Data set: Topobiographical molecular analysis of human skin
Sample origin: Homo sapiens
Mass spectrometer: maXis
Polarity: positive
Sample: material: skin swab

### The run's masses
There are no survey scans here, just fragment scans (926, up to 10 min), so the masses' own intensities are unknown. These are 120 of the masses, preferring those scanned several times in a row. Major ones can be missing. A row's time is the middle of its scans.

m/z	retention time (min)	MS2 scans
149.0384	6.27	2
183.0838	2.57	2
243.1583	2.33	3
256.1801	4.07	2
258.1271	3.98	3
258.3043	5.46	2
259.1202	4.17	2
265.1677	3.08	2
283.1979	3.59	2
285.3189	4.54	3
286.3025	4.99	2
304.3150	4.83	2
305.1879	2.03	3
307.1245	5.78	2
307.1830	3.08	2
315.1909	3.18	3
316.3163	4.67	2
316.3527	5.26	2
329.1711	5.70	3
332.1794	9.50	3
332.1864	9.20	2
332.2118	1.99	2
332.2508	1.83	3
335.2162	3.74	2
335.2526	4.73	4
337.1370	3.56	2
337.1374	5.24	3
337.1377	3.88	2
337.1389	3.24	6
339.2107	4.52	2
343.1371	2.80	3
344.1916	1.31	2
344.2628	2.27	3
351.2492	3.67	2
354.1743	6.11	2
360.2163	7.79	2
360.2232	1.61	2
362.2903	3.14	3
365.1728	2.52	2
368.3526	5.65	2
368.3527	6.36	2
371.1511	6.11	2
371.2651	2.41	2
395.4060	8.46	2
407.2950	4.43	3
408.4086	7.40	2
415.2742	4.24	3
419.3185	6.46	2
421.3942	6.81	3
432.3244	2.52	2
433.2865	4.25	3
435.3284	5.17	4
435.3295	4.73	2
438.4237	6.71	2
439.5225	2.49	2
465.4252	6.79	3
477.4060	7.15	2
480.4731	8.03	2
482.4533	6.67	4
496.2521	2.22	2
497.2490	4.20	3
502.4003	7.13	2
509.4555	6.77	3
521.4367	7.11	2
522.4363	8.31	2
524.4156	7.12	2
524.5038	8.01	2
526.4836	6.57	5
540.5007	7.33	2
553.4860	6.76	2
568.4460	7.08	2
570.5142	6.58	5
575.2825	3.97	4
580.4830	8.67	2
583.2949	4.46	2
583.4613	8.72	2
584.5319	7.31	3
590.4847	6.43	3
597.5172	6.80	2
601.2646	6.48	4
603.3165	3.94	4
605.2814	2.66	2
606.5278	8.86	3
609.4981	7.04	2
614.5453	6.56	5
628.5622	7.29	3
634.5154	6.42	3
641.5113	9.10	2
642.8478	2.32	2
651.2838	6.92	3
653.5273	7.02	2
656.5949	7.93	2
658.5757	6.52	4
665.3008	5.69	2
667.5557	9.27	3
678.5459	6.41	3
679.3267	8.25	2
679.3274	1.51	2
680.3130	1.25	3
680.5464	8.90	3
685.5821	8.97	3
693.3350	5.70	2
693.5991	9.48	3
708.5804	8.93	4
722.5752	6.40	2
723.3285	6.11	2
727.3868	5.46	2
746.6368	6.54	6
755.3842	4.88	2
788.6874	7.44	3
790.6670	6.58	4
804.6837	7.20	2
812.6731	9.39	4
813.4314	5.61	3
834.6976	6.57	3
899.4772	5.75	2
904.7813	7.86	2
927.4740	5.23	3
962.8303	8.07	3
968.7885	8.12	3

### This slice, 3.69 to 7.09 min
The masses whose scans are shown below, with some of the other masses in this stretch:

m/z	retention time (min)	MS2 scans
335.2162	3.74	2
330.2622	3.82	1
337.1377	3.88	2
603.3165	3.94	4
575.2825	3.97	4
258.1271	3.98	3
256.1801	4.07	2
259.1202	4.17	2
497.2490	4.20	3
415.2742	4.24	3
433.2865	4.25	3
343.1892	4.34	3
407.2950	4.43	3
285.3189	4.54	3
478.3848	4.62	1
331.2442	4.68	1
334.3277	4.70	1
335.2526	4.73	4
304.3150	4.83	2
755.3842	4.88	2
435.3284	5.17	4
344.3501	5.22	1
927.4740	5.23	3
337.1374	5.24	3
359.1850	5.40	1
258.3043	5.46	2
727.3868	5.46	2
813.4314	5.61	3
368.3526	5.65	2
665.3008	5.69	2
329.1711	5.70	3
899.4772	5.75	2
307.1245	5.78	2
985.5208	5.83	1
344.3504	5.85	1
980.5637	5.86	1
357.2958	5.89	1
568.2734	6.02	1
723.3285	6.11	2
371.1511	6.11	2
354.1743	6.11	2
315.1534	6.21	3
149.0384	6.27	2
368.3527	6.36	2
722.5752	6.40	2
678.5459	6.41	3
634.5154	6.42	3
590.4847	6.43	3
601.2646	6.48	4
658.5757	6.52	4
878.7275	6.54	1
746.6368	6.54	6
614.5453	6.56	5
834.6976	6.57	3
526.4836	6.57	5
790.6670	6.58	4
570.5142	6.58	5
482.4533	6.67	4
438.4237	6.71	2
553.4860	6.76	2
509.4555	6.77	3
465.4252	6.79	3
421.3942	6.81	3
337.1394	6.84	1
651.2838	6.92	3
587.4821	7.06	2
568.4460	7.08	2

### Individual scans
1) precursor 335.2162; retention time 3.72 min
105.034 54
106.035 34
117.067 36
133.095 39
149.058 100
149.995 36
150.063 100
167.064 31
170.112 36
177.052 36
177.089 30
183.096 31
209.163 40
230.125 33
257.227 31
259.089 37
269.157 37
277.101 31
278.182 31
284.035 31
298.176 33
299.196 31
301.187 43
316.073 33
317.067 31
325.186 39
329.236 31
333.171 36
Ion formula probably C18H32NaO4+. This ion alone may not settle the call.

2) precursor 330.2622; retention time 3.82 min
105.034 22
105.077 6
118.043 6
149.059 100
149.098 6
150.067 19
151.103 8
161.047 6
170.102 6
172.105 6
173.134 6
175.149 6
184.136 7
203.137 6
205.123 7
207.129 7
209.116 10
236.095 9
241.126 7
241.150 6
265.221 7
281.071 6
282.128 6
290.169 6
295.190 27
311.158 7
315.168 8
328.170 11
Ion formula probably C18H36NO4+. A better scan would help confirm this. Confidence 0.80.
Fragment ions: 175.149 C13H19+; 149.059 C9H9O2+; 105.034 C7H5O+

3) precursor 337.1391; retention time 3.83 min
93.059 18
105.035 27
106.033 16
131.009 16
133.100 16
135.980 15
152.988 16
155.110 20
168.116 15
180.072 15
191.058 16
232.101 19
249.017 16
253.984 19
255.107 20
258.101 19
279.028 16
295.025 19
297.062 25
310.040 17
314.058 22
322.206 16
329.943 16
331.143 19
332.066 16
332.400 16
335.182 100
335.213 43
Ion formula probably C19H22NaO4+. This ion alone may not settle the call.

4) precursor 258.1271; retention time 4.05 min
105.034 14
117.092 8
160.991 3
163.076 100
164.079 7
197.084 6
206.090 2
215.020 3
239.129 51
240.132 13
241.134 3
Ion formula probably C14H16N3O2+. Confidence 0.53.
Fragment ions: 163.076 C10H11O2+ (C4H5N3 lost); 105.034 C7H5O+

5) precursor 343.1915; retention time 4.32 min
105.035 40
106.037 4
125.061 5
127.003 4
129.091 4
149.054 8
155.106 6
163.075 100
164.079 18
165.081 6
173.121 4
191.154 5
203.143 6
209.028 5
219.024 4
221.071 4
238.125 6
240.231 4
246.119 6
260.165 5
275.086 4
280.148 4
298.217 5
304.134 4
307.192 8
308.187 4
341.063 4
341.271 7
Ion formula probably C21H27O4+. Confidence 0.60.
Fragment ions: 203.143 C14H19O+; 163.075 C10H11O2+; 155.106 C9H15O2+; 129.091 C7H13O2+; 127.003 C5H3O4+; 105.035 C7H5O+

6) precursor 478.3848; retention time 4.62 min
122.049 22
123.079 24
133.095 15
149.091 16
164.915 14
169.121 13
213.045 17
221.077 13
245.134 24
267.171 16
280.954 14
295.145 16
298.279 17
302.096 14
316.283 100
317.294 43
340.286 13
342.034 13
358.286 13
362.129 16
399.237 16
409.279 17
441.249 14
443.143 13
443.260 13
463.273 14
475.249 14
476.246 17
Ion formula probably C29H52NO4+. A better scan would help confirm this.

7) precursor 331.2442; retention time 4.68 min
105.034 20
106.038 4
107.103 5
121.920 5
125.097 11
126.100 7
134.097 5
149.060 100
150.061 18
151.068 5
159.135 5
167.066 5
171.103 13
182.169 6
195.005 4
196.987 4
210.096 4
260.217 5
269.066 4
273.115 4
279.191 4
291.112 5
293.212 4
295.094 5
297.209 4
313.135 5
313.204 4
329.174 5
Ion formula probably C18H35O5+. A better scan would help confirm this. Confidence 0.68.
Fragment ions: 149.060 C9H9O2+; 105.034 C7H5O+
Structure candidates for C18H34O5 [M+H]+, most likely first: 9-(9-hydroxynonoxy)-9-oxononanoic acid, O=C(O)CCCCCCCC(=O)OCCCCCCCCCO, p=0.39; other, p=0.61

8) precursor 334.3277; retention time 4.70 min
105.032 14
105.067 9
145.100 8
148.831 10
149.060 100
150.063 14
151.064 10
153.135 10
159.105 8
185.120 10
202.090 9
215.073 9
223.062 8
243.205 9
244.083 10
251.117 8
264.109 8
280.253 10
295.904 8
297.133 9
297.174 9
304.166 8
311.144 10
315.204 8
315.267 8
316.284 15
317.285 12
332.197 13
Ion formula probably C19H44NO3+. This ion alone may not settle the call.

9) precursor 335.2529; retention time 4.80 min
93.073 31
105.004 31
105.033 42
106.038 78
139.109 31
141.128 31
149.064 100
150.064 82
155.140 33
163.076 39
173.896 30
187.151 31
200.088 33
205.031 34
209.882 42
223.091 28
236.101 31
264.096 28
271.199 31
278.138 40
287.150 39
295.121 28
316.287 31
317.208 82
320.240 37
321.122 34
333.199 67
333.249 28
Ion formula probably C19H36NaO3+. This ion alone may not settle the call.

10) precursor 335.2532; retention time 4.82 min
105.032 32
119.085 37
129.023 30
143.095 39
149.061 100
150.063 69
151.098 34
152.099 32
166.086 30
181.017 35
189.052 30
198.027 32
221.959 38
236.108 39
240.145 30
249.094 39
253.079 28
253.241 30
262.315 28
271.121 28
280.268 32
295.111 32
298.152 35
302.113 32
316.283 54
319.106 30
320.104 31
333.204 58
Ion formula probably C19H36NaO3+. This ion alone may not settle the call.

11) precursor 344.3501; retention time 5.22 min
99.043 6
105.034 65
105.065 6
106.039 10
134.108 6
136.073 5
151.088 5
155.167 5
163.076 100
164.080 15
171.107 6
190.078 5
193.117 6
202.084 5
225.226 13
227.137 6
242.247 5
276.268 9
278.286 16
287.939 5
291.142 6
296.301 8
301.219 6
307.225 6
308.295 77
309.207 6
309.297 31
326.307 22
Ion formula probably C21H46NO2+. A better scan would help confirm this.

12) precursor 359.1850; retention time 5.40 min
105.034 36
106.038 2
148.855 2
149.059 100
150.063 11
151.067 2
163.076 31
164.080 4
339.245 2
Ion formula probably C21H27O5+. A better scan would help confirm this. Confidence 0.86.
Fragment ions: 163.076 C10H11O2+; 149.059 C9H9O2+; 105.034 C7H5O+

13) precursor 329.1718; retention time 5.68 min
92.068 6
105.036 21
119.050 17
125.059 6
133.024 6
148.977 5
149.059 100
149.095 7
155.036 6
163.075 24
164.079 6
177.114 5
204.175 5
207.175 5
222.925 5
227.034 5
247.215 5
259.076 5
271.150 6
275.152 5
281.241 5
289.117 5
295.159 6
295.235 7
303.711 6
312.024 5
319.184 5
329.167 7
Ion formula probably C20H25O4+. A better scan would help confirm this. Confidence 0.88.
Fragment ions: 163.075 C10H11O2+; 149.095 C10H13O+; 149.059 C9H9O2+; 125.059 C7H9O2+; 119.050 C8H7O+

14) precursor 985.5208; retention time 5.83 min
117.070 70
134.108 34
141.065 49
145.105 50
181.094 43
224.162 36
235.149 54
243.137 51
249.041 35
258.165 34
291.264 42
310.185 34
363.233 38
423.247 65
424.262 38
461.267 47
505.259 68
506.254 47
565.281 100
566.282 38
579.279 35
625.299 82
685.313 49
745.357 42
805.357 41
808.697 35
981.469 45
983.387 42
Ion formula probably C51H78NaO17+. This ion alone may not settle the call. Confidence 0.71.
Fragment ions: 249.041 C12H9O6+; 235.149 C18H19+; 117.070 C9H9+

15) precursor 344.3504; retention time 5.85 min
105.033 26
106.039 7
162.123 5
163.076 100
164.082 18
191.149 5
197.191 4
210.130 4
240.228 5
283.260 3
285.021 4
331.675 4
Ion formula probably C21H46NO2+.

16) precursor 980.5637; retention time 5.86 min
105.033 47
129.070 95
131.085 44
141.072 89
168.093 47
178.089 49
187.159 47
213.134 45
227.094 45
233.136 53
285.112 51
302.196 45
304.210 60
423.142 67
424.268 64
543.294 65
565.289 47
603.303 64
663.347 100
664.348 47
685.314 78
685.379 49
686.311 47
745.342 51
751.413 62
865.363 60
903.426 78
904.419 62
Ion formula probably C51H82NO17+. A better scan would help confirm this. Confidence 0.73.
Fragment ions: 751.413 C36H63O16+; 685.379 C35H57O13+; 663.347 C28H55O17+; 603.303 C29H47O13+; 424.268 C23H38NO6+; 423.142 C24H23O7+; 304.210 C15H30NO5+; 302.196 C15H28NO5+; 285.112 C17H17O4+; 233.136 C11H21O5+; 131.085 C10H11+; 129.070 C10H9+; 105.033 C7H5O+
Structure candidates for C51H81NO17 [M+H]+, most likely first: CCCCOC(=O)C1C(O)CC2(O)CC(O)CC(O)C(O)CCC(O)CC(O)CC(=O)OC(C)C(C)C(O)C(C)C=CC=CC=CC=CC=CC=CC=CC(OC3OC(C)C(O)C(N)C3O)CC1O2, p=0.24; CCCCOC(=O)C1C(O)CC2OC1CC(OC1OC(C)C(O)C(N)C1O)C=CC=CC=CC=CC=CC=CC=CC(C)C(O)C(C)C(C)OC(=O)CC(O)CC(O)CCC(O)C(O)CC(O)C2O, p=0.06; other, p=0.70

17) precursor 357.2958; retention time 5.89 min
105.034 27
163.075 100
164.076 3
Ion formula probably C21H41O4+. A better scan would help confirm this.

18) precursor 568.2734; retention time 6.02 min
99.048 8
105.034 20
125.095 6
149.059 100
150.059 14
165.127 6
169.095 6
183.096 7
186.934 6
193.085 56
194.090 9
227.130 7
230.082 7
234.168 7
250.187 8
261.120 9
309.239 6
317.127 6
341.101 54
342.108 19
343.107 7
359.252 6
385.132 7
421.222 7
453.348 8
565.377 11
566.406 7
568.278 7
Ion formula probably C28H42NO11+. Confidence 0.56.
Fragment ions: 568.278 C28H42NO11+ precursor; 421.222 C23H33O7+; 309.239 C19H33O3+; 234.168 C11H24NO4+; 230.082 C13H12NO3+; 193.085 C11H13O3+; 165.127 C11H17O+; 149.059 C9H9O2+; 125.095 C8H13O+; 105.034 C7H5O+

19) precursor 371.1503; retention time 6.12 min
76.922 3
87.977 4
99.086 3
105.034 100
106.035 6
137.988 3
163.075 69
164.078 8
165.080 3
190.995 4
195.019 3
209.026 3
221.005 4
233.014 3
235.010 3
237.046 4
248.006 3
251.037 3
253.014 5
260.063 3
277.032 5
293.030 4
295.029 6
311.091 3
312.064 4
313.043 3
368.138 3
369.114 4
Ion formula probably C21H23O6+. A better scan would help confirm this. Confidence 0.83.
Fragment ions: 163.075 C10H11O2+; 105.034 C7H5O+

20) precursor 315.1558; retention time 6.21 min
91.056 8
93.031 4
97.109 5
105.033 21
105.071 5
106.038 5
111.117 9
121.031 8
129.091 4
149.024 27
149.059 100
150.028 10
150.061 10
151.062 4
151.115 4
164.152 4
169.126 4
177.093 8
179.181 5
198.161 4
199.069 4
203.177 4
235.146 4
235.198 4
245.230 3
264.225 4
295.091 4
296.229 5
Ion formula probably C19H23O4+. A better scan would help confirm this. Confidence 0.69.
Fragment ions: 235.146 C18H19+ (CH4O4 lost); 149.059 C9H9O2+; 149.024 C8H5O3+; 111.117 C8H15+; 105.033 C7H5O+

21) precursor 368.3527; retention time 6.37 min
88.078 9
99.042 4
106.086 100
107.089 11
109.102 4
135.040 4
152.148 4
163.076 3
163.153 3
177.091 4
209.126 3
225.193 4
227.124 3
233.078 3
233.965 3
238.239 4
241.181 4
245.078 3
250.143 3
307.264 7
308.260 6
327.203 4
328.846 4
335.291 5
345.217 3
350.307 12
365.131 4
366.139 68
Ion formula probably C23H46NO2+. This ion alone may not settle the call. Confidence 0.51.
Fragment ions: 106.086 C4H12NO2+

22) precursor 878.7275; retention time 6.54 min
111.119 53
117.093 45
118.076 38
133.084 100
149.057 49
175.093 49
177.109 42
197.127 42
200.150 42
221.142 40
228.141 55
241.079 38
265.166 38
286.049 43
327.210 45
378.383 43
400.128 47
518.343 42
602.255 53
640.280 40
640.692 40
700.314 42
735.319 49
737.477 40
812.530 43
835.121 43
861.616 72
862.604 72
Ion formula probably C56H96NO6+.

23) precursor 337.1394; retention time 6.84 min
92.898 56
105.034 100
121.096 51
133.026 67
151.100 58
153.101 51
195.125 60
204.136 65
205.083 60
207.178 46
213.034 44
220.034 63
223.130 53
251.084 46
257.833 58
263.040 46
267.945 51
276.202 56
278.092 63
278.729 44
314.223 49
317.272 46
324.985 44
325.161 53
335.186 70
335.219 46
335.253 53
Ion formula probably C19H22NaO4+. This ion alone may not settle the call.

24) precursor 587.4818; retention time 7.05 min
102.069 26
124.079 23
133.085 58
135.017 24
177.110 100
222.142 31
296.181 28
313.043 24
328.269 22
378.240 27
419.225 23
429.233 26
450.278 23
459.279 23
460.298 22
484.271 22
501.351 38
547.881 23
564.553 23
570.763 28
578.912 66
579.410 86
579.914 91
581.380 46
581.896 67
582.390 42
Ion formula probably C34H67O7+. A better scan would help confirm this.

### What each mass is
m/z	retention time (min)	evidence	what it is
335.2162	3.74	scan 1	tentatively C18H32NaO4+
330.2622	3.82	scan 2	tentatively C18H36NO4+
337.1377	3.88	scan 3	tentatively C19H22NaO4+
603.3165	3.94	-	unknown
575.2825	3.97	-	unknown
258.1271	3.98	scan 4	tentatively C14H16N3O2+
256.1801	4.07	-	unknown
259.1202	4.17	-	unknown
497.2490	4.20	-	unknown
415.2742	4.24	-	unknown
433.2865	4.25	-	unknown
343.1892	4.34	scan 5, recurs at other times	tentatively C21H27O4+ (perhaps background, or a peak's tail)
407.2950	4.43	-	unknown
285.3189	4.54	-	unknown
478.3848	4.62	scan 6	tentatively C29H52NO4+
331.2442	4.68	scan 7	tentatively C18H35O5+
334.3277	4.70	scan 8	tentatively C19H44NO3+
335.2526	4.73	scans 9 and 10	tentatively C19H36NaO3+
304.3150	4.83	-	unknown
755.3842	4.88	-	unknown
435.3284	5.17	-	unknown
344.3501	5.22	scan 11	tentatively C21H46NO2+
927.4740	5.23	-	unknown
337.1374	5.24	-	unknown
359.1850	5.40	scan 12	tentatively C21H27O5+
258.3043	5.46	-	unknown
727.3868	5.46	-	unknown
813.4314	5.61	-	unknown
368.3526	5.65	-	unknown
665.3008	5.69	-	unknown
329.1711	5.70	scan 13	tentatively C20H25O4+
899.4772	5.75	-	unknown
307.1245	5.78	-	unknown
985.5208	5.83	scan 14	tentatively C51H78NaO17+
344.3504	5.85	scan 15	tentatively C21H46NO2+
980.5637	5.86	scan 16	tentatively C51H82NO17+
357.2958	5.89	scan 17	tentatively C21H41O4+
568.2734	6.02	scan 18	tentatively C28H42NO11+
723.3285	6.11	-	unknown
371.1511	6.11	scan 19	tentatively C21H23O6+
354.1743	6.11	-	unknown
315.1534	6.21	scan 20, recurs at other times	tentatively C19H23O4+ (perhaps background, or a peak's tail)
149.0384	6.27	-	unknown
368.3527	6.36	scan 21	tentatively C23H46NO2+
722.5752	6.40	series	probably a PEG-type polymer or detergent, in a series 44.026 Da apart in neutral mass
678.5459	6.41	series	probably a PEG-type polymer or detergent, in a series 44.026 Da apart in neutral mass
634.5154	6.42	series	probably a PEG-type polymer or detergent, in a series 44.026 Da apart in neutral mass
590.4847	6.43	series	probably a PEG-type polymer or detergent, in a series 44.026 Da apart in neutral mass
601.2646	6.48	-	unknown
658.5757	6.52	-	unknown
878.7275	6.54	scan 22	tentatively C56H96NO6+
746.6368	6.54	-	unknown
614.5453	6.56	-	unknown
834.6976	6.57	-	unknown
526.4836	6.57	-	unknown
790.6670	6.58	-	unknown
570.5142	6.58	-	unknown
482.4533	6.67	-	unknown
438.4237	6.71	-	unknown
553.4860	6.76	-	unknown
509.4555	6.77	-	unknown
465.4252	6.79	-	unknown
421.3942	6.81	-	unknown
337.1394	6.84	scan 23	tentatively C19H22NaO4+
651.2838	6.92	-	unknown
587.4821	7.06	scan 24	tentatively C34H67O7+, in a PEG-type series, so probably a contaminant
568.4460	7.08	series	probably a PEG-type polymer or detergent, in a series 44.026 Da apart in neutral mass